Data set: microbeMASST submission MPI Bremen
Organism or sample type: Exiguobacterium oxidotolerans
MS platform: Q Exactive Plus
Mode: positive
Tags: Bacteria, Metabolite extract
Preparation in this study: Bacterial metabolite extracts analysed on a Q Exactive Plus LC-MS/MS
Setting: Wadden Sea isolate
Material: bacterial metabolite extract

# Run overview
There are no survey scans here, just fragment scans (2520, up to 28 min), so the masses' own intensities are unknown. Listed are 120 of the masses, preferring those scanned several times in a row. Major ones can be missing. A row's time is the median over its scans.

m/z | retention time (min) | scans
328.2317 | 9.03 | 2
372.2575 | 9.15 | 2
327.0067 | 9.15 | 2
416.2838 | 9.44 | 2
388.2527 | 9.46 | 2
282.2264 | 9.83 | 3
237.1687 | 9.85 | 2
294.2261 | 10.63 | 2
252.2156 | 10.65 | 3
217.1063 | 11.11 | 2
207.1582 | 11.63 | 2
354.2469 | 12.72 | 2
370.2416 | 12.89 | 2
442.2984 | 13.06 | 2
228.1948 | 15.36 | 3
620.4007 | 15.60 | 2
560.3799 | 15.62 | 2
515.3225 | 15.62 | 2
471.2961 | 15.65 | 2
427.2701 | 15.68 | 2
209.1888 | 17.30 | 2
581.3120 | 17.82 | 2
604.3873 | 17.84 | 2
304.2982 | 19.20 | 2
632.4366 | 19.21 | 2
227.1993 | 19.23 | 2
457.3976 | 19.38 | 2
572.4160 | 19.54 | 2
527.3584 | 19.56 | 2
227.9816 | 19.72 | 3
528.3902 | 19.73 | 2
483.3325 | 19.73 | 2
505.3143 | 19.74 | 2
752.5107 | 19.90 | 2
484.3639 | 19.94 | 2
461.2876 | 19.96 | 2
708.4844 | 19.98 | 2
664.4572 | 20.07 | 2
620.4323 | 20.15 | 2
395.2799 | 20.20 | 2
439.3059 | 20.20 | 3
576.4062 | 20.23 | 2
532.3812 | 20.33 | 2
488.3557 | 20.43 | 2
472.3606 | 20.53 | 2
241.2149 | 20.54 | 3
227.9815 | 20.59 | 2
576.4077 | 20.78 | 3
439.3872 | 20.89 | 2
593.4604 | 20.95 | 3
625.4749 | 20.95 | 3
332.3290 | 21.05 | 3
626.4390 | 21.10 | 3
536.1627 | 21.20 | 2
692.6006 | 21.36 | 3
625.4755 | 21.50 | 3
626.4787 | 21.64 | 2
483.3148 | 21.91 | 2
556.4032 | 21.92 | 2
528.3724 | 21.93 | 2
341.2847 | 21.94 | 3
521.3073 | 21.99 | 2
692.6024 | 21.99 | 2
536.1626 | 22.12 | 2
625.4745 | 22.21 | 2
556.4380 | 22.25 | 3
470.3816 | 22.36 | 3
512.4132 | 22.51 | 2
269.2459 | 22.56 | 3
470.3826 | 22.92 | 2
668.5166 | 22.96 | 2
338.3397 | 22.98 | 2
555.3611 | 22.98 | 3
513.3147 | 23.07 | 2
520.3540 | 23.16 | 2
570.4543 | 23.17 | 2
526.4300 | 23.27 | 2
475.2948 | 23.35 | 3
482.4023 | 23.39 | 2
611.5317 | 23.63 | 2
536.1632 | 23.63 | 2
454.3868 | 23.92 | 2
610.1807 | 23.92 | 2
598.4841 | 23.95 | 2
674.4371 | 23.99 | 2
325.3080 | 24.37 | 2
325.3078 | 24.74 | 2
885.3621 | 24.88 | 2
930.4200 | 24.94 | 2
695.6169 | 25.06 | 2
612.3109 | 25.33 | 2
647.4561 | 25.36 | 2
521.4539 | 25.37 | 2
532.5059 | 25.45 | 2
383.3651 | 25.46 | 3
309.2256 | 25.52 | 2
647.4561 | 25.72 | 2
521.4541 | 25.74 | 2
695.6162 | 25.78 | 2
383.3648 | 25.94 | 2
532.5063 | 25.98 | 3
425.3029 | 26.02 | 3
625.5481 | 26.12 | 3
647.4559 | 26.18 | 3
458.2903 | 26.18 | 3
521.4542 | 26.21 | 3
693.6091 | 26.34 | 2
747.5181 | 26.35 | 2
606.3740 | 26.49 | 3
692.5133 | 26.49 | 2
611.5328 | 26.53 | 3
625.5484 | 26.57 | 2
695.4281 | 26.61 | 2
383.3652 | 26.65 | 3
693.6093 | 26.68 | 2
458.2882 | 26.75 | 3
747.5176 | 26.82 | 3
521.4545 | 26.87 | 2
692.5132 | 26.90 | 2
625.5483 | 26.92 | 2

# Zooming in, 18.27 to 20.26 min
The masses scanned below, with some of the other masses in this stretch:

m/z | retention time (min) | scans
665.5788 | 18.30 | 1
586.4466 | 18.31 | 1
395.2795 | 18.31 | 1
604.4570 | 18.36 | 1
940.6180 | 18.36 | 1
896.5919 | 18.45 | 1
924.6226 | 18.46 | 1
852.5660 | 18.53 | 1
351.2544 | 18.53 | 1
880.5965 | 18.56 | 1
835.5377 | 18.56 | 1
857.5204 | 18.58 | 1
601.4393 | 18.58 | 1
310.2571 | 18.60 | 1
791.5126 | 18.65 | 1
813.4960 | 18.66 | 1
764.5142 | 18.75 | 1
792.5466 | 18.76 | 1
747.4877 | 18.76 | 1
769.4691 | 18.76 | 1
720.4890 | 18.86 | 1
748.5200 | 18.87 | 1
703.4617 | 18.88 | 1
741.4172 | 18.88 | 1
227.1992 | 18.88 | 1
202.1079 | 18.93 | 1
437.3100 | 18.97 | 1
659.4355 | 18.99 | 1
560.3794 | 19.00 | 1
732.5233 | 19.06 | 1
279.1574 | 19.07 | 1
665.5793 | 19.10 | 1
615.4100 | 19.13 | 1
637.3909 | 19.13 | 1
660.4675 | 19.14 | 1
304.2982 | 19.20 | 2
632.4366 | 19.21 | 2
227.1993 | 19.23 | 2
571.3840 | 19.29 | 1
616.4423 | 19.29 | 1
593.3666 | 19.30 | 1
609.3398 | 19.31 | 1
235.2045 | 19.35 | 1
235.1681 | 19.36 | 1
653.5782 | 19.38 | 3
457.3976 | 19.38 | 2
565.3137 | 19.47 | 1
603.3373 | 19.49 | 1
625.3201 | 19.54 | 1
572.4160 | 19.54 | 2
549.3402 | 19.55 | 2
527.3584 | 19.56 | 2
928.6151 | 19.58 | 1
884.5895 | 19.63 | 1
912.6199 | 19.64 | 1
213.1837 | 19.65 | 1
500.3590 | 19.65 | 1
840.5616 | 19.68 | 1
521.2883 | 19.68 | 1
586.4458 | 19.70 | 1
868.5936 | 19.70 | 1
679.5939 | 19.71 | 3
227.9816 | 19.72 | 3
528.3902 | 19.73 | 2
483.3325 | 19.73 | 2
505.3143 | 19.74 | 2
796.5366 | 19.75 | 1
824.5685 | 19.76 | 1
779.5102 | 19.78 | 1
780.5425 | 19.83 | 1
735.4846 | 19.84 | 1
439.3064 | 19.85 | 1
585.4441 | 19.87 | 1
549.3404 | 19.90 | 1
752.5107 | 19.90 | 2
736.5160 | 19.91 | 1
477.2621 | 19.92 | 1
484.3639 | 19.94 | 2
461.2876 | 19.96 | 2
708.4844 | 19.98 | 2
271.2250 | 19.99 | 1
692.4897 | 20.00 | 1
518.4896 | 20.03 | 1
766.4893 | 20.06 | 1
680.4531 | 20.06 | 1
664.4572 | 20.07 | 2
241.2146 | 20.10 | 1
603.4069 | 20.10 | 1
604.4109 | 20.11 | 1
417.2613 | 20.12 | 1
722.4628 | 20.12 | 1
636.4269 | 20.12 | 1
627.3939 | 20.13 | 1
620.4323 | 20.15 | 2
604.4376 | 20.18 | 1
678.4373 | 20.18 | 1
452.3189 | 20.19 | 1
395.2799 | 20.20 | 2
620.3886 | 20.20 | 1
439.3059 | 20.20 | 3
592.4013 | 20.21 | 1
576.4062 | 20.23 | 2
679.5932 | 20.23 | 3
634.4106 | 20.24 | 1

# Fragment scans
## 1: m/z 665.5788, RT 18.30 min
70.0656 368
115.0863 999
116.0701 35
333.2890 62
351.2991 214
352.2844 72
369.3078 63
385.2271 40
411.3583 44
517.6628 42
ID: Ion C40H77N2O5+, likely [M+H]+ of C40H76N2O5; structure open. Confidence 0.95. Class: Carboxylic acids and derivatives.
Peak formulas, by exact mass: 70.0656: C4H8N+; 115.0863: C5H11N2O+; 333.2890: C21H37N2O+; 351.2991: C21H39N2O2+; 352.2844: C21H38NO3+; 411.3583: C24H47N2O3+
Possible structures for C40H76N2O5 [M+H]+ (probability): CCCCCCCCCCCCCC(CC(=O)NC(CCCN)C(=O)O)OC(=O)CCCCCCCCCC1CC1CCCCCC 47%; CCCCCCCCCC=CCCCCCCCC(=O)OC(CCCCCCCC)CCCCCCC(=O)NC(CCCN)C(=O)O 12%; CCCCCCC=CCCCCCCCC(=O)OC(CCCCCCCCCC)CCCCCCCC(=O)NC(CCCN)C(=O)O 3%; none of these 38%

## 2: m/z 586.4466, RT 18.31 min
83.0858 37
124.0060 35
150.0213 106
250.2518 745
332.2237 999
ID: Ion formula C33H64NO5S+; adduct and structure open. Confidence 0.97. Class: Fatty Acyls.
Peak formulas, by exact mass: 150.0213: C4H8NO3S+; 250.2518: C17H32N+; 332.2237: C17H34NO3S+
Possible structures (probability): CC(C)CCCCCCCCCC=CC(O)C(CS(=O)(=O)O)NC(=O)C(O)CCCCCCCCCCCC(C)C as [M+H-H2O]+ (in silico) 17%; CCCCCCC=CCCCCCCCC(=O)NC(CS(=O)(=O)O)C(O)C=CCCCCCCCCCCCC as [M+H]+ 6%; none of these 77%

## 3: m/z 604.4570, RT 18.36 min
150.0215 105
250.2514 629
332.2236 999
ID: Ion C33H66NO6S+, likely [M+H]+ of C33H65NO6S; structure open. Confidence 0.89. Class: Fatty Acyls.
Peak formulas, by exact mass: 150.0215: C4H8NO3S+; 250.2514: C17H32N+; 332.2236: C17H34NO3S+
Possible structures for C33H65NO6S [M+H]+ (probability): CC(C)CCCCCCCCCC=CC(O)C(CS(=O)(=O)O)NC(=O)C(O)CCCCCCCCCCCC(C)C (in silico) 19%; CCCCCCCCCCCCC=CC(O)C(CS(=O)(=O)O)NC(=O)C(O)CCCCCCCCCCCCCC 7%; none of these 74%

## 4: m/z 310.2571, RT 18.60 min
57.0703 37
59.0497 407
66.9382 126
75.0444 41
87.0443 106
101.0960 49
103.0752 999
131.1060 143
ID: Ion C15H36NO5+, likely [M+NH4]+ of C15H32O5; structure open. Confidence 0.95. Class: Organooxygen compounds.
Peak formulas, by exact mass: 59.0497: C3H7O+; 75.0444: C3H7O2+; 87.0443: C4H7O2+; 101.0960: C6H13O+; 103.0752: C5H11O2+; 131.1060: C7H15O2+
Possible structures for C15H32O5 [M+NH4]+ (probability): CCCCOCCOCCOCOCCOCCCC (in silico) 19%; none of these 81%

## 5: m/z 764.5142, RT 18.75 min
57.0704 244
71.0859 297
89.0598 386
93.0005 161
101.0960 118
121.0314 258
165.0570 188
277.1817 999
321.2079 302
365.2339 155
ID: Best ion formula, uncertain: C36H78NO13S+. Confidence 0.51.
Peak formulas, by exact mass: 57.0704: C4H9+; 71.0859: C5H11+; 89.0598: C4H9O2+; 93.0005: C2H5O2S+; 101.0960: C6H13O+; 121.0314: C4H9O2S+; 365.2339: C18H37O5S+

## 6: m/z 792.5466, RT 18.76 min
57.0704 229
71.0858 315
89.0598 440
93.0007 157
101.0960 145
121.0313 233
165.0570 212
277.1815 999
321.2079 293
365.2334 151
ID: By mass alone: 101.0960 C6H13O+, 89.0598 C4H9O2+, 71.0858 C5H11+, 57.0704 C4H9+. No confident formula. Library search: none.

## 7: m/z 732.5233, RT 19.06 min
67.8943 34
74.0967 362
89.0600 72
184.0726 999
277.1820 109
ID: By mass alone: 89.0600 C4H9O2+, 74.0967 C4H12N+. No confident formula. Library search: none.

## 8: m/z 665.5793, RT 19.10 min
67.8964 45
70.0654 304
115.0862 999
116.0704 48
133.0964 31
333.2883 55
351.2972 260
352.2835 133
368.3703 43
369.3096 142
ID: Ion C40H77N2O5+, likely [M+H]+ of C40H76N2O5; structure open. Confidence 0.96. Class: Carboxylic acids and derivatives.
Peak formulas, by exact mass: 70.0654: C4H8N+; 115.0862: C5H11N2O+; 116.0704: C5H10NO2+; 333.2883: C21H37N2O+; 352.2835: C21H38NO3+; 369.3096: C21H41N2O3+
Possible structures for C40H76N2O5 [M+H]+ (probability): CCCCCCCCCCCCCC(CC(=O)NC(CCCN)C(=O)O)OC(=O)CCCCCCCCCC1CC1CCCCCC 47%; CCCCCCCCCC=CCCCCCCCC(=O)OC(CCCCCCCC)CCCCCCC(=O)NC(CCCN)C(=O)O 12%; CCCCCCC=CCCCCCCCC(=O)OC(CCCCCCCCCC)CCCCCCCC(=O)NC(CCCN)C(=O)O 3%; none of these 38%

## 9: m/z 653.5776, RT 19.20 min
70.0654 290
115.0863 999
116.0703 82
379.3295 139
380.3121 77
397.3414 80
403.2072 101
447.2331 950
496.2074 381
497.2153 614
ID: Best ion formula, uncertain: C39H77N2O5+. A better scan would help confirm this. Some main peaks are unassigned, so the spectrum may be mixed.

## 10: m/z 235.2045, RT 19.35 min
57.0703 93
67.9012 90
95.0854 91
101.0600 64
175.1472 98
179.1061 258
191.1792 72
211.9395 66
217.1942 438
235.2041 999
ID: Ion formula C16H27O+; adduct and structure open. Confidence 0.91.
Peak formulas, by exact mass: 57.0703: C4H9+; 95.0854: C7H11+; 175.1472: C13H19+ (C3H8O lost); 191.1792: C14H23+ (C2H4O lost); 217.1942: C16H25+ (H2O lost); 235.2041: C16H27O+ precursor
Possible structures for C16H26O [M+H]+ (probability): CC(C)C1OC2CCCCC2C2=CCCCC21 13%; 2-butyl-3-prop-2-enyl-1-oxaspiro[4.5]dec-3-ene, C=CCC1=CC2(CCCCC2)OC1CCCC 10%; C=C1C2CC(CC2C2CCCC(O)C2)C1(C)C 7%; CCCC1OC2CCCCC2C2=CCCCC21 7%; none of these 63%

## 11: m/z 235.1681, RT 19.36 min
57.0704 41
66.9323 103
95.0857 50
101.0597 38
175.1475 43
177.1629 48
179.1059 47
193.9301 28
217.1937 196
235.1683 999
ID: Ion formula C15H23O2+; adduct and structure open.

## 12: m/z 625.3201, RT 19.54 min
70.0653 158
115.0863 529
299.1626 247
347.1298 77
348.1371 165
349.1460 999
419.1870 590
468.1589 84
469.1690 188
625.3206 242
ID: By mass alone: 115.0863 C5H11N2O+, 70.0653 C4H8N+. No confident formula. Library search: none.

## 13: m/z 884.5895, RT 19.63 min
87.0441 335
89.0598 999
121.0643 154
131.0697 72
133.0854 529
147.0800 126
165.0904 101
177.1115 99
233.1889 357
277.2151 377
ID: Tentatively CC(C)(C)CC(C)(C)c1ccc(OCCOCCOCCOCCOCCOCCOCCOCCOCCOCCOCCOCCOCCOCCOCCO)cc1 (C44H82O16, [M+NH4]+). Confidence 0.56.
Peak formulas, by exact mass: 87.0441: C4H7O2+; 89.0598: C4H9O2+; 121.0643: C8H9O+; 131.0697: C6H11O3+; 133.0854: C6H13O3+; 147.0800: C10H11O+; 165.0904: C10H13O2+; 177.1115: C8H17O4+; 233.1889: C16H25O+; 277.2151: C18H29O2+
Possible structures for C44H82O16 [M+NH4]+ (probability): CC(C)(C)CC(C)(C)c1ccc(OCCOCCOCCOCCOCCOCCOCCOCCOCCOCCOCCOCCOCCOCCOCCO)cc1 56%; none of these 44%

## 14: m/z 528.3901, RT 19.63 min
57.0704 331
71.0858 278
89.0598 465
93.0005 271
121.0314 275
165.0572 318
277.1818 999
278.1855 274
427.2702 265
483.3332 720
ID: Neutral losses: C2H7N to 483.3332. By mass alone: 89.0598 C4H9O2+, 71.0858 C5H11+. No confident formula. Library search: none.

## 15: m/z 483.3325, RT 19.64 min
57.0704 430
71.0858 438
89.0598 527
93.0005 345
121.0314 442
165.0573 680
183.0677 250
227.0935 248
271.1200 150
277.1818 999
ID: Best ion formula, uncertain: C24H51O7S+. Another ion of the same compound would help confirm this. Confidence 0.81.
Peak formulas, by exact mass: 57.0704: C4H9+; 71.0858: C5H11+; 93.0005: C2H5O2S+; 121.0314: C4H9O2S+; 165.0573: C6H13O3S+; 183.0677: C6H15O4S+; 227.0935: C8H19O5S+; 271.1200: C10H23O6S+; 277.1818: C14H29O3S+

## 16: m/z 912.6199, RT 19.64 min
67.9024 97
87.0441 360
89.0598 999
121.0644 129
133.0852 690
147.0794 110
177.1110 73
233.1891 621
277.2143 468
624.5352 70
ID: Ion C46H90NO16+, likely [M+NH4]+ of C46H86O16; structure open. Confidence 0.83.
Peak formulas, by exact mass: 87.0441: C4H7O2+; 89.0598: C4H9O2+; 121.0644: C8H9O+; 133.0852: C6H13O3+; 147.0794: C10H11O+; 177.1110: C8H17O4+; 233.1891: C16H25O+
Possible structures for C46H86O16 [M+NH4]+ (probability): CCCCCCCCCCc1ccc(OCCOCCOCCOCCOCCOCCOCCOCCOCCOCCOCCOCCOCCOCCOCCO)cc1 (in silico) 7%; CCOCCOCCOCCOCCOCCOCCOCCOCCOCCOCCOCCOCCOCCOCCOCCOc1ccc(C(C)(C)CC(C)(C)C)cc1 (in silico) 6%; CCCCCCCCc1ccc(OCCOCCOCCOCCOCCOCCOCCOCCOCCOCCOCCOCCOCCOCCOCCOCC)cc1 (in silico) 4%; none of these 83%

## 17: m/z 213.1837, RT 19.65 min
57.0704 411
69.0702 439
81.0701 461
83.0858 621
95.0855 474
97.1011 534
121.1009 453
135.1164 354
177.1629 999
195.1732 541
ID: Tentatively delta-Tridecalactone, CCCCCCCCC1CCCC(=O)O1 or a related isomer (C13H24O2, [M+H]+). Confidence 0.56. Class: Lactones.
Peak formulas, by exact mass: 57.0704: C4H9+; 69.0702: C5H9+; 81.0701: C6H9+; 83.0858: C6H11+; 95.0855: C7H11+; 97.1011: C7H13+; 135.1164: C10H15+; 177.1629: C13H21+ (2 H2O lost); 195.1732: C13H23O+ (H2O lost)

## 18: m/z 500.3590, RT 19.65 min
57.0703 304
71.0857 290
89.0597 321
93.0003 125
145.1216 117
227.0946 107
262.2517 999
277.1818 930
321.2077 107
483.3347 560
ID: Ion formula C24H54NO7S+; adduct and structure open. A better scan would help confirm this. Confidence 0.92.
Peak formulas, by exact mass: 57.0703: C4H9+; 71.0857: C5H11+; 93.0003: C2H5O2S+; 145.1216: C8H17O2+; 227.0946: C8H19O5S+; 262.2517: C18H32N+; 483.3347: C24H51O7S+ (NH3 lost)

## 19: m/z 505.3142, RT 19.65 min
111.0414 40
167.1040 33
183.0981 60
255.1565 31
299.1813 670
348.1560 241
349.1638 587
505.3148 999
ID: Best ion formula, uncertain: C24H50NaO7S+. Confidence 0.57.
Peak formulas, by exact mass: 111.0414: C4H8NaO2+; 167.1040: C8H16NaO2+; 183.0981: C8H16NaO3+; 255.1565: C12H24NaO4+; 299.1813: C14H28NaO5+; 349.1638: C14H30NaO6S+; 505.3148: C24H50NaO7S+ precursor

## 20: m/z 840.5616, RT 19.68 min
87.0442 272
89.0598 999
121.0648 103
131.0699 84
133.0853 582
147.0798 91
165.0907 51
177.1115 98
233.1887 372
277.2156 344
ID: Ion C42H82NO15+, likely [M+NH4]+ of C42H78O15; structure open. Confidence 0.72.
Peak formulas, by exact mass: 87.0442: C4H7O2+; 89.0598: C4H9O2+; 121.0648: C8H9O+; 131.0699: C6H11O3+; 133.0853: C6H13O3+; 147.0798: C10H11O+; 165.0907: C10H13O2+; 177.1115: C8H17O4+; 233.1887: C16H25O+; 277.2156: C18H29O2+

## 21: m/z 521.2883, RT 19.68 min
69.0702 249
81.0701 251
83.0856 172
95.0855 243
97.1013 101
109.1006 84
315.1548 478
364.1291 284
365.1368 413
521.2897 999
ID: Best ion formula, uncertain: C24H50KO7S+. Another ion of the same compound would help confirm this. Confidence 0.51.
Peak formulas, by exact mass: 69.0702: C5H9+; 81.0701: C6H9+; 83.0856: C6H11+; 95.0855: C7H11+; 97.1013: C7H13+; 109.1006: C8H13+; 521.2897: C24H50KO7S+ precursor

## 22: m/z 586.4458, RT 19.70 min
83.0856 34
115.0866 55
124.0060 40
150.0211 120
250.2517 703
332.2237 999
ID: Ion formula C33H64NO5S+; adduct and structure open. Confidence 0.97. Class: Fatty Acyls.
Peak formulas, by exact mass: 124.0060: C2H6NO3S+; 150.0211: C4H8NO3S+; 250.2517: C17H32N+; 332.2237: C17H34NO3S+
Possible structures (probability): CC(C)CCCCCCCCCC=CC(O)C(CS(=O)(=O)O)NC(=O)C(O)CCCCCCCCCCCC(C)C as [M+H-H2O]+ (in silico) 17%; CCCCCCC=CCCCCCCCC(=O)NC(CS(=O)(=O)O)C(O)C=CCCCCCCCCCCCC as [M+H]+ 6%; none of these 77%

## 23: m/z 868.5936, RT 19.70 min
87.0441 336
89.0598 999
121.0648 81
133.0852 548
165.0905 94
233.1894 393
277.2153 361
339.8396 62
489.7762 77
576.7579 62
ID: Best ion formula, uncertain: C44H86NO15+. Confidence 0.73.
Peak formulas, by exact mass: 87.0441: C4H7O2+; 89.0598: C4H9O2+; 121.0648: C8H9O+; 133.0852: C6H13O3+; 165.0905: C10H13O2+; 233.1894: C16H25O+; 277.2153: C18H29O2+

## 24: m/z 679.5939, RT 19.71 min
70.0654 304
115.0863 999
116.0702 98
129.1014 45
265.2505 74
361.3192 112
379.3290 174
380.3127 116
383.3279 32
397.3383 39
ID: Ion C41H79N2O5+, likely [M+H]+ of C41H78N2O5; structure open. Confidence 0.98. Class: Carboxylic acids and derivatives.
Peak formulas, by exact mass: 70.0654: C4H8N+; 115.0863: C5H11N2O+; 116.0702: C5H10NO2+; 129.1014: C6H13N2O+; 361.3192: C23H41N2O+
Possible structures for C41H78N2O5 [M+H]+ (probability): CCCCCCCCC=CCCCCCCCC(=O)OC(CCCCCCCCCCCCCCC)CC(=O)NC(CCCN)C(=O)O (in silico) 13%; CCCCCCCCC=CCCCCCCCC(=O)OC(CCCCCCCCC)CCCCCCCC(=O)NC(CCCN)C(=O)O 6%; CCCCCCCCC=CCCCCCCCC(=O)OC(CCCCCC)CCCCCCCCCCC(=O)NC(CCCN)C(=O)O (in silico) 3%; none of these 78%

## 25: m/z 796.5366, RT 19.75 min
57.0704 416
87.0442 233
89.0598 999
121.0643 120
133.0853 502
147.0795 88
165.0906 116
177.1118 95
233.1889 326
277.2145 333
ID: Ion C40H78NO14+, likely [M+NH4]+ of C40H74O14; structure open. Confidence 0.98. Class: Benzene and substituted derivatives.
Peak formulas, by exact mass: 57.0704: C4H9+; 87.0442: C4H7O2+; 89.0598: C4H9O2+; 121.0643: C8H9O+; 133.0853: C6H13O3+; 147.0795: C10H11O+; 165.0906: C10H13O2+; 177.1118: C8H17O4+; 233.1889: C16H25O+
Possible structures for C40H74O14 [M+NH4]+ (probability): Triton X-100.13, CC(C)(C)CC(C)(C)c1ccc(OCCOCCOCCOCCOCCOCCOCCOCCOCCOCCOCCOCCOCCO)cc1 48%; CCCCCCCCc1ccc(OCCOCCOCCOCCOCCOCCOCCOCCOCCOCCOCCOCCOCCO)cc1 15%; none of these 37%

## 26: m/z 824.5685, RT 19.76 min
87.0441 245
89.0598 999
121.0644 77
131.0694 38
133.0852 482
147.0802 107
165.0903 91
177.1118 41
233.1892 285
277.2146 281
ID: Ion C42H82NO14+, likely [M+NH4]+ of C42H78O14; structure open. Confidence 0.89.
Peak formulas, by exact mass: 87.0441: C4H7O2+; 89.0598: C4H9O2+; 121.0644: C8H9O+; 133.0852: C6H13O3+; 147.0802: C10H11O+; 165.0903: C10H13O2+; 177.1118: C8H17O4+; 233.1892: C16H25O+; 277.2146: C18H29O2+

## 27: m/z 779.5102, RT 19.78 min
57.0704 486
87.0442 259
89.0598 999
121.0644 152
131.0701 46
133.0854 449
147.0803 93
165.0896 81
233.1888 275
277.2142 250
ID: Appears at about the same time as scan 25, and the two masses fit one molecule, C40H74O14, as [M+NH4]+ there and [M+H]+ here. Tentatively Triton X-100.13, CC(C)(C)CC(C)(C)c1ccc(OCCOCCOCCOCCOCCOCCOCCOCCOCCOCCOCCOCCOCCO)cc1 (C40H74O14, [M+H]+). Confidence 0.54. Class: Benzene and substituted derivatives.
Peak formulas, by exact mass: 57.0704: C4H9+; 87.0442: C4H7O2+; 89.0598: C4H9O2+; 121.0644: C8H9O+; 131.0701: C6H11O3+; 133.0854: C6H13O3+; 147.0803: C10H11O+; 233.1888: C16H25O+
Possible structures for C40H74O14 [M+H]+ (probability): Triton X-100.13, CC(C)(C)CC(C)(C)c1ccc(OCCOCCOCCOCCOCCOCCOCCOCCOCCOCCOCCOCCOCCO)cc1 54%; CCCCCCCCc1ccc(OCCOCCOCCOCCOCCOCCOCCOCCOCCOCCOCCOCCOCCO)cc1 5%; none of these 41%

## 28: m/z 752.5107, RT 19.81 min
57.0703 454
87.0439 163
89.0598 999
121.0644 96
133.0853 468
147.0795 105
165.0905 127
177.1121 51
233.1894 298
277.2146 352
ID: Likely CC(C)(C)CC(C)(C)c1ccc(OCCOCCOCCOCCOCCOCCOCCOCCOCCOCCOCCOCCO)cc1 (C38H70O13, [M+NH4]+). Confidence 0.75. Class: Benzene and substituted derivatives.
Peak formulas, by exact mass: 57.0703: C4H9+ (*C(C)(C)C); 87.0439: C4H7O2+; 89.0598: C4H9O2+ (*CCOCCO); 121.0644: C8H9O+; 133.0853: C6H13O3+ (*CCOCCOCCO); 147.0795: C10H11O+; 165.0905: C10H13O2+; 177.1121: C8H17O4+ (*CCOCCOCCOCCO); 233.1894: C16H25O+ (*CCOc1ccc(C(C)(C)CC(C)(C)C)cc1); 277.2146: C18H29O2+ (*CCOCCOc1ccc(C(C)(C)CC(C)(C)C)cc1)
Possible structures for C38H70O13 [M+NH4]+ (probability): CC(C)(C)CC(C)(C)c1ccc(OCCOCCOCCOCCOCCOCCOCCOCCOCCOCCOCCOCCO)cc1 75%; CCCCCCCCc1ccc(OCCOCCOCCOCCOCCOCCOCCOCCOCCOCCOCCOCCO)cc1 4%; none of these 21%

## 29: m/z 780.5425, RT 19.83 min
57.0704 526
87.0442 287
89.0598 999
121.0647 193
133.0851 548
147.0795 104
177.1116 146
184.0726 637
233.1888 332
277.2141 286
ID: By mass alone: 121.0647 C8H9O+, 89.0598 C4H9O2+, 87.0442 C4H7O2+. No confident formula. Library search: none.

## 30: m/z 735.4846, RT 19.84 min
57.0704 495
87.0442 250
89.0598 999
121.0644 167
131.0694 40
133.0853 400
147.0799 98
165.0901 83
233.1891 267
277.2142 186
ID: Appears at about the same time as scan 28, and together they fit one molecule, C38H70O13, as [M+NH4]+ there and [M+H]+ here. Tentatively CC(C)(C)CC(C)(C)c1ccc(OCCOCCOCCOCCOCCOCCOCCOCCOCCOCCOCCOCCO)cc1 (C38H70O13, [M+H]+). Confidence 0.53. Class: Benzene and substituted derivatives.
Peak formulas, by exact mass: 57.0704: C4H9+; 87.0442: C4H7O2+; 89.0598: C4H9O2+; 121.0644: C8H9O+; 133.0853: C6H13O3+; 147.0799: C10H11O+; 165.0901: C10H13O2+; 233.1891: C16H25O+
Possible structures for C38H70O13 [M+H]+ (probability): CC(C)(C)CC(C)(C)c1ccc(OCCOCCOCCOCCOCCOCCOCCOCCOCCOCCOCCOCCO)cc1 53%; CCCCCCCCc1ccc(OCCOCCOCCOCCOCCOCCOCCOCCOCCOCCOCCOCCO)cc1 6%; none of these 41%

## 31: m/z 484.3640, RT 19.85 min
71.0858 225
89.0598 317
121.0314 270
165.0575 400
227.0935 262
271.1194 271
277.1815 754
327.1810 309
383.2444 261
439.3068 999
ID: Neutral losses: C2H7N to 439.3068. By mass alone: 89.0598 C4H9O2+, 71.0858 C5H11+. No confident formula. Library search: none.

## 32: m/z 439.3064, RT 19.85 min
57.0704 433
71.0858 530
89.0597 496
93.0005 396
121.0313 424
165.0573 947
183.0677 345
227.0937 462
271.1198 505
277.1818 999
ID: By mass alone: 89.0597 C4H9O2+, 71.0858 C5H11+. Candidate ion formulas, none certain: C22H47O6S+, score 0.14. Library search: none.

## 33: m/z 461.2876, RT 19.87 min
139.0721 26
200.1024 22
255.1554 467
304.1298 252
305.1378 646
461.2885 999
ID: Best ion formula, uncertain: C22H46NaO6S+. Confidence 0.58.
Peak formulas, by exact mass: 139.0721: C6H12NaO2+; 255.1554: C12H24NaO4+; 305.1378: C12H26NaO5S+; 461.2885: C22H46NaO6S+ precursor

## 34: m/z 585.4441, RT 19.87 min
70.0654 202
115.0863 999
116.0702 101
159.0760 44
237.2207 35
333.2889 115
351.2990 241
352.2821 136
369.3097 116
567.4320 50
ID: Ion C32H61N2O7+, likely [M+H]+ of C32H60N2O7; structure open. Confidence 0.76. Class: Carboxylic acids and derivatives.
Peak formulas, by exact mass: 70.0654: C4H8N+; 115.0863: C5H11N2O+; 116.0702: C5H10NO2+; 159.0760: C6H11N2O3+; 333.2889: C21H37N2O+; 351.2990: C21H39N2O2+; 369.3097: C21H41N2O3+

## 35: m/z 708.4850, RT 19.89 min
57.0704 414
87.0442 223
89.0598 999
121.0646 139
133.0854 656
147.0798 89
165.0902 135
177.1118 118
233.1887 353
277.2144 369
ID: Likely Octoxynol-11, CC(C)(C)CC(C)(C)c1ccc(OCCOCCOCCOCCOCCOCCOCCOCCOCCOCCOCCO)cc1 (C36H66O12, [M+NH4]+). Confidence 0.76. Class: Benzene and substituted derivatives.
Peak formulas, by exact mass: 57.0704: C4H9+ (*C(C)(C)C); 87.0442: C4H7O2+; 89.0598: C4H9O2+ (*CCOCCO); 121.0646: C8H9O+; 133.0854: C6H13O3+ (*CCOCCOCCO); 147.0798: C10H11O+; 165.0902: C10H13O2+; 177.1118: C8H17O4+ (*CCOCCOCCOCCO); 233.1887: C16H25O+ (*CCOc1ccc(C(C)(C)CC(C)(C)C)cc1)
Possible structures for C36H66O12 [M+NH4]+ (probability): Octoxynol-11, CC(C)(C)CC(C)(C)c1ccc(OCCOCCOCCOCCOCCOCCOCCOCCOCCOCCOCCO)cc1 76%; CCCCCCCCc1ccc(OCCOCCOCCOCCOCCOCCOCCOCCOCCOCCOCCO)cc1 3%; none of these 21%

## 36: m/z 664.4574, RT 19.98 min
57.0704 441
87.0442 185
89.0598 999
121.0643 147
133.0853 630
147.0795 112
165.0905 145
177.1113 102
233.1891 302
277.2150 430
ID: Ion C34H66NO11+, likely [M+NH4]+ of C34H62O11; structure open. Confidence 0.99.
Peak formulas, by exact mass: 57.0704: C4H9+; 87.0442: C4H7O2+; 89.0598: C4H9O2+; 121.0643: C8H9O+; 133.0853: C6H13O3+; 147.0795: C10H11O+; 165.0905: C10H13O2+; 177.1113: C8H17O4+; 233.1891: C16H25O+; 277.2150: C18H29O2+
Possible structures for C34H62O11 [M+NH4]+ (probability): Oxtoxynol-10, CC(C)(C)CC(C)(C)c1ccc(OCCOCCOCCOCCOCCOCCOCCOCCOCCOCCO)cc1 48%; CCCCCCCCc1ccc(OCCOCCOCCOCCOCCOCCOCCOCCOCCOCCO)cc1 10%; none of these 42%

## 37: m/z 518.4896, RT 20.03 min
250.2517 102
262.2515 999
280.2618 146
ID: Ion formula C34H64NO2+; adduct and structure open. Confidence 1.00.
Peak formulas, by exact mass: 250.2517: C17H32N+; 262.2515: C18H32N+; 280.2618: C18H34NO+

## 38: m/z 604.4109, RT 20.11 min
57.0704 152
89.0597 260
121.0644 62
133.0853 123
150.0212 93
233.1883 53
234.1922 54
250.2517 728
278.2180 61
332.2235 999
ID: Best ion formula, uncertain: C32H59O10+. What was isolated is the M+1 isotope of that ion.

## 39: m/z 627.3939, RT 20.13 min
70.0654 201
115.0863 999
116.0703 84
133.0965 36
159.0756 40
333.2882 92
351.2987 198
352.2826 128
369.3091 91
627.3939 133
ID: By mass alone: 116.0703 C5H10NO2+, 115.0863 C5H11N2O+, 70.0654 C4H8N+. Candidate ion formulas, none certain: C29H60N2O10P+, score 0.23. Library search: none.

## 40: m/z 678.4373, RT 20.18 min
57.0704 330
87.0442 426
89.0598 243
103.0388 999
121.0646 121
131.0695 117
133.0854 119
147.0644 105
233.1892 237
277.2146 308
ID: Ion C34H64NO12+, likely [M+NH4]+ of C34H60O12; structure open. Confidence 0.98.
Peak formulas, by exact mass: 57.0704: C4H9+; 87.0442: C4H7O2+; 89.0598: C4H9O2+; 103.0388: C4H7O3+; 121.0646: C8H9O+; 131.0695: C6H11O3+; 133.0854: C6H13O3+; 147.0644: C6H11O4+; 233.1892: C16H25O+
Possible structures for C34H60O12 [M+NH4]+ (probability): CC(C)(C)CC(C)(C)c1ccc(OCCOCCOCCOCCOCCOCCOCCOCCOCCOCC(=O)O)cc1 (in silico) 13%; CCCCCCCCc1ccc(OCCOCCOCCOCCOCCOCCOCCOCCOCCOCC(=O)O)cc1 9%; none of these 78%

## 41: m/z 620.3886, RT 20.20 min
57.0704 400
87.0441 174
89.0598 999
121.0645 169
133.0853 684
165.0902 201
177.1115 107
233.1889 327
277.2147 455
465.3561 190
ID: Candidate ion formulas, none certain: C31H59NO9P+, score 0.55. The first would be C31H58NO9P as [M+H]+. If C31H59NO9P+: assigned ions: 465.3561 C28H49O5+, 277.2147 C18H29O2+, 233.1889 C16H25O+, 165.0902 C10H13O2+, 121.0645 C8H9O+, 87.0441 C4H7O2+, 57.0704 C4H9+. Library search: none.

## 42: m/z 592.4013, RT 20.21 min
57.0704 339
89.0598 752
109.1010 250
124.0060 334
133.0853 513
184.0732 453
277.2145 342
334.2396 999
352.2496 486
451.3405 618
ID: By mass alone: 133.0853 C6H13O3+, 109.1010 C8H13+, 89.0598 C4H9O2+. No confident formula. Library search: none.

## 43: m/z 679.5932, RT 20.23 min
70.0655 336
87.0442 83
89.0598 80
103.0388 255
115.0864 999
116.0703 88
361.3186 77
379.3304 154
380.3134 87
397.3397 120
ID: Ion C41H79N2O5+, likely [M+H]+ of C41H78N2O5; structure open. Confidence 0.95. Class: Carboxylic acids and derivatives.
Peak formulas, by exact mass: 70.0655: C4H8N+; 87.0442: C4H7O2+; 103.0388: C4H7O3+; 115.0864: C5H11N2O+; 116.0703: C5H10NO2+; 379.3304: C23H43N2O2+
Possible structures for C41H78N2O5 [M+H]+ (probability): CCCCCCCCC=CCCCCCCCC(=O)OC(CCCCCCCCCCCCCCC)CC(=O)NC(CCCN)C(=O)O (in silico) 13%; CCCCCCCCC=CCCCCCCCC(=O)OC(CCCCCCCCC)CCCCCCCC(=O)NC(CCCN)C(=O)O 6%; CCCCCCCCC=CCCCCCCCC(=O)OC(CCCCCC)CCCCCCCCCCC(=O)NC(CCCN)C(=O)O (in silico) 3%; none of these 78%

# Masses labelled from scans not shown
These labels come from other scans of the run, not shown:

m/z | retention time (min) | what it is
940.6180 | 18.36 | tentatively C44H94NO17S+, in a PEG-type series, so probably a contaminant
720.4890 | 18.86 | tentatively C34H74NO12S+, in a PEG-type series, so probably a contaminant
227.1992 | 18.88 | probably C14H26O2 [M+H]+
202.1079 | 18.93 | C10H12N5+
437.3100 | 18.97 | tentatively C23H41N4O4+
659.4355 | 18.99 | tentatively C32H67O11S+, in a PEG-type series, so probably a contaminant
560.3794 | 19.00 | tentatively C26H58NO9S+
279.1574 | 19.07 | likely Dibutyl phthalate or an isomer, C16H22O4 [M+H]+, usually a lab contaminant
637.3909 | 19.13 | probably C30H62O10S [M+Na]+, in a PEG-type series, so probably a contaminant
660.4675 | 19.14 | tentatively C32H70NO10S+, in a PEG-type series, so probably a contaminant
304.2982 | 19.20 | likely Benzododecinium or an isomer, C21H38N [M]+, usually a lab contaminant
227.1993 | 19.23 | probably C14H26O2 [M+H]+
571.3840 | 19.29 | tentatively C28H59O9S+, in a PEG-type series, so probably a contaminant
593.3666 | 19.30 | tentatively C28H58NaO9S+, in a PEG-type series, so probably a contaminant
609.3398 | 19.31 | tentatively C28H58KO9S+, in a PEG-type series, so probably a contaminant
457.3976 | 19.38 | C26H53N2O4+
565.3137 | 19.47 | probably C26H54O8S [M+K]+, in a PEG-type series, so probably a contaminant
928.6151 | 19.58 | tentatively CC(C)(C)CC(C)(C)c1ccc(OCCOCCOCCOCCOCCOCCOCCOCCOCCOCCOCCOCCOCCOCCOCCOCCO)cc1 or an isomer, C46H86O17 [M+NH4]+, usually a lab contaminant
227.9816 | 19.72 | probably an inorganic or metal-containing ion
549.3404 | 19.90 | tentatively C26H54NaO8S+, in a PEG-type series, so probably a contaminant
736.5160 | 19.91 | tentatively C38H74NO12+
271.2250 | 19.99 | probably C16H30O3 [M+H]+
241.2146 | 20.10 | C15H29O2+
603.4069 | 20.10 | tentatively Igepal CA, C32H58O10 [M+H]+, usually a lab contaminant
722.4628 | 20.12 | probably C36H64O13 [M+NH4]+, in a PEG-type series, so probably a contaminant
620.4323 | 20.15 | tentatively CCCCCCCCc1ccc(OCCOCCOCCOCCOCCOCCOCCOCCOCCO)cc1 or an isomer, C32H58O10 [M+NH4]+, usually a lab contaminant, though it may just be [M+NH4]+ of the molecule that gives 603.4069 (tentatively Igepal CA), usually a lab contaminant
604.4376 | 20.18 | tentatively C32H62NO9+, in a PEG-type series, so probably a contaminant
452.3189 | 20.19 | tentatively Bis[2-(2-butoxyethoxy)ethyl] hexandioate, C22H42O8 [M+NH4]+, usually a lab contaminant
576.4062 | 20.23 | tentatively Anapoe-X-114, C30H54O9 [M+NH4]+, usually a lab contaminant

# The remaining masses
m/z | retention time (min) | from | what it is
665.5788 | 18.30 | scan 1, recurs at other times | probably C40H76N2O5 [M+H]+ (perhaps background, or a peak's tail)
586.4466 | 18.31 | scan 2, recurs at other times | C33H64NO5S+ (perhaps background, or a peak's tail)
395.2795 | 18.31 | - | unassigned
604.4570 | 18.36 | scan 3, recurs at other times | probably C33H65NO6S [M+H]+ (perhaps background, or a peak's tail)
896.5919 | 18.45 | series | probably an ethoxylated polymer, in a series with steps of C2H4O
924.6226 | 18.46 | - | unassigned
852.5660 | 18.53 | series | probably an ethoxylated polymer, in a series with steps of C2H4O
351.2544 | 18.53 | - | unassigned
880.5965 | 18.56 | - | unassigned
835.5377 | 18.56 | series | probably an ethoxylated polymer, in a series with steps of C2H4O
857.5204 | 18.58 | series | probably an ethoxylated polymer, in a series with steps of C2H4O
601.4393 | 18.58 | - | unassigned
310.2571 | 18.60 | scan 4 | probably C15H32O5 [M+NH4]+
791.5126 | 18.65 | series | probably an ethoxylated polymer, in a series with steps of C2H4O
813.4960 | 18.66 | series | probably an ethoxylated polymer, in a series with steps of C2H4O
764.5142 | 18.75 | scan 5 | tentatively C36H78NO13S+, in a PEG-type series, so probably a contaminant
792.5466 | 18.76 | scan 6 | unassigned
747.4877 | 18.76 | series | probably an ethoxylated polymer, in a series with steps of C2H4O
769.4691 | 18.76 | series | probably an ethoxylated polymer, in a series with steps of C2H4O
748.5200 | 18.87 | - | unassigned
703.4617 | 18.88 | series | probably an ethoxylated polymer, in a series with steps of C2H4O
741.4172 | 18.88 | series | probably an ethoxylated polymer, in a series with steps of C2H4O
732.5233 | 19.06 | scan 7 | unassigned
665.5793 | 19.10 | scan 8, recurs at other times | probably C40H76N2O5 [M+H]+ (perhaps background, or a peak's tail)
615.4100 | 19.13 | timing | probably [M+H]+ of the molecule that gives 637.3909 (C30H62O10S), in a PEG-type series, so probably a contaminant
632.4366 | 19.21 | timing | probably [M+NH4]+ of the molecule that gives 637.3909 (C30H62O10S), in a PEG-type series, so probably a contaminant
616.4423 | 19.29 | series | probably an ethoxylated polymer, in a series with steps of C2H4O
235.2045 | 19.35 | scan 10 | C16H27O+
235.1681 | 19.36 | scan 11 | probably C15H23O2+
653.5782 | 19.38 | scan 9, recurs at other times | tentatively C39H77N2O5+ (the spectrum may be mixed) (perhaps background, or a peak's tail)
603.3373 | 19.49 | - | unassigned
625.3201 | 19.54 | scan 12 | unassigned
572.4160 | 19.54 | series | probably an ethoxylated polymer, in a series with steps of C2H4O
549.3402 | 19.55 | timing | probably [M+Na]+ of the molecule that gives 565.3137 (C26H54O8S), in a PEG-type series, so probably a contaminant
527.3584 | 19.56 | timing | probably [M+H]+ of the molecule that gives 565.3137 (C26H54O8S), in a PEG-type series, so probably a contaminant
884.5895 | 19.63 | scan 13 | tentatively CC(C)(C)CC(C)(C)c1ccc(OCCOCCOCCOCCOCCOCCOCCOCCOCCOCCOCCOCCOCCOCCOCCO)cc1, C44H82O16 [M+NH4]+, usually a lab contaminant
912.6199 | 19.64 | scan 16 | probably C46H86O16 [M+NH4]+
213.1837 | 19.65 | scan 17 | tentatively delta-Tridecalactone or an isomer, C13H24O2 [M+H]+
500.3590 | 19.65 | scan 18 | probably C24H54NO7S+, in a PEG-type series, so probably a contaminant
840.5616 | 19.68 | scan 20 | probably C42H78O15 [M+NH4]+, in a PEG-type series, so probably a contaminant
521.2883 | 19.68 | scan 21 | tentatively C24H50KO7S+, in a PEG-type series, so probably a contaminant
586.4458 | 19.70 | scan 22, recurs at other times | C33H64NO5S+ (perhaps background, or a peak's tail)
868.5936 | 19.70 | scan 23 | tentatively C44H86NO15+
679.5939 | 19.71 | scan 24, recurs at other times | probably C41H78N2O5 [M+H]+ (perhaps background, or a peak's tail)
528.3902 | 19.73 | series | probably an ethoxylated polymer, in a series with steps of C2H4O
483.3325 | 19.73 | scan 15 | tentatively C24H51O7S+, in a PEG-type series, so probably a contaminant
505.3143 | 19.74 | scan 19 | tentatively C24H50NaO7S+, in a PEG-type series, so probably a contaminant
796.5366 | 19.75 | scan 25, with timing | probably [M+NH4]+ of the molecule that gives 779.5102 (tentatively Triton X-100.13), usually a lab contaminant
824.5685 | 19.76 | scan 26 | probably C42H78O14 [M+NH4]+
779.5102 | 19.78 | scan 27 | tentatively Triton X-100.13, C40H74O14 [M+H]+, usually a lab contaminant
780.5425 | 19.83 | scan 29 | unassigned
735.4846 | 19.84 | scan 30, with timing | probably [M+H]+ of the molecule that gives 752.5107 (C38H70O13), usually a lab contaminant
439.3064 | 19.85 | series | probably an ethoxylated polymer, in a series with steps of C2H4O
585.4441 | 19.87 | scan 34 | probably C32H60N2O7 [M+H]+
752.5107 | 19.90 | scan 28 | likely CC(C)(C)CC(C)(C)c1ccc(OCCOCCOCCOCCOCCOCCOCCOCCOCCOCCOCCOCCO)cc1, C38H70O13 [M+NH4]+, usually a lab contaminant
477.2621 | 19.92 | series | probably an ethoxylated polymer, in a series with steps of C2H4O
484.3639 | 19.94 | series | probably an ethoxylated polymer, in a series with steps of C2H4O
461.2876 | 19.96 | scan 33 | tentatively C22H46NaO6S+, in a PEG-type series, so probably a contaminant
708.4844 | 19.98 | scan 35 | likely Octoxynol-11, C36H66O12 [M+NH4]+, usually a lab contaminant
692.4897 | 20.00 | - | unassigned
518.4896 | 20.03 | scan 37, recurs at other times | C34H64NO2+ (perhaps background, or a peak's tail)
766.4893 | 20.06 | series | probably an ethoxylated polymer, in a series with steps of C2H4O
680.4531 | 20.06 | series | probably an ethoxylated polymer, in a series with steps of C2H4O
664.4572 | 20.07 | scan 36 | probably C34H62O11 [M+NH4]+, in a PEG-type series, so probably a contaminant
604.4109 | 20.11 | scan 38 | perhaps an isotope peak of C32H59O10+
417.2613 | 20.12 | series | probably an ethoxylated polymer, in a series with steps of C2H4O
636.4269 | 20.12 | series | probably an ethoxylated polymer, in a series with steps of C2H4O
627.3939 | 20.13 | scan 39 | unassigned
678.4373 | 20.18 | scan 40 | probably C34H60O12 [M+NH4]+, in a PEG-type series, so probably a contaminant
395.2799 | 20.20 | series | probably an ethoxylated polymer, in a series with steps of C2H4O
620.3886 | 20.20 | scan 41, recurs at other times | unassigned (perhaps background, or a peak's tail)
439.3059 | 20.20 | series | probably an ethoxylated polymer, in a series with steps of C2H4O
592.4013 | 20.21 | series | probably an ethoxylated polymer, in a series with steps of C2H4O
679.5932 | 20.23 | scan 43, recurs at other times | probably C41H78N2O5 [M+H]+ (perhaps background, or a peak's tail)
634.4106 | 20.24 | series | probably an ethoxylated polymer, in a series with steps of C2H4O

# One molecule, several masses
- At 19.13 min, 3 masses probably come from one molecule, C30H62O10S, in a PEG-type series, so probably a contaminant: 637.3909 [M+Na]+, 615.4100 [M+H]+ and 632.4366 [M+NH4]+.
- At 19.47 min, 3 masses probably come from one molecule, C26H54O8S, in a PEG-type series, so probably a contaminant: 565.3137 [M+K]+, 527.3584 [M+H]+ and 549.3402 [M+Na]+.
- At 19.78 min, 2 masses probably come from one molecule, tentatively Triton X-100.13 (C40H74O14), usually a lab contaminant: 779.5102 [M+H]+ and 796.5366 [M+NH4]+.
- At 19.90 min, 2 masses probably come from one molecule, likely CC(C)(C)CC(C)(C)c1ccc(OCCOCCOCCOCCOCCOCCOCCOCCOCCOCCOCCOCCO)cc1 (C38H70O13), usually a lab contaminant: 752.5107 [M+NH4]+ and 735.4846 [M+H]+.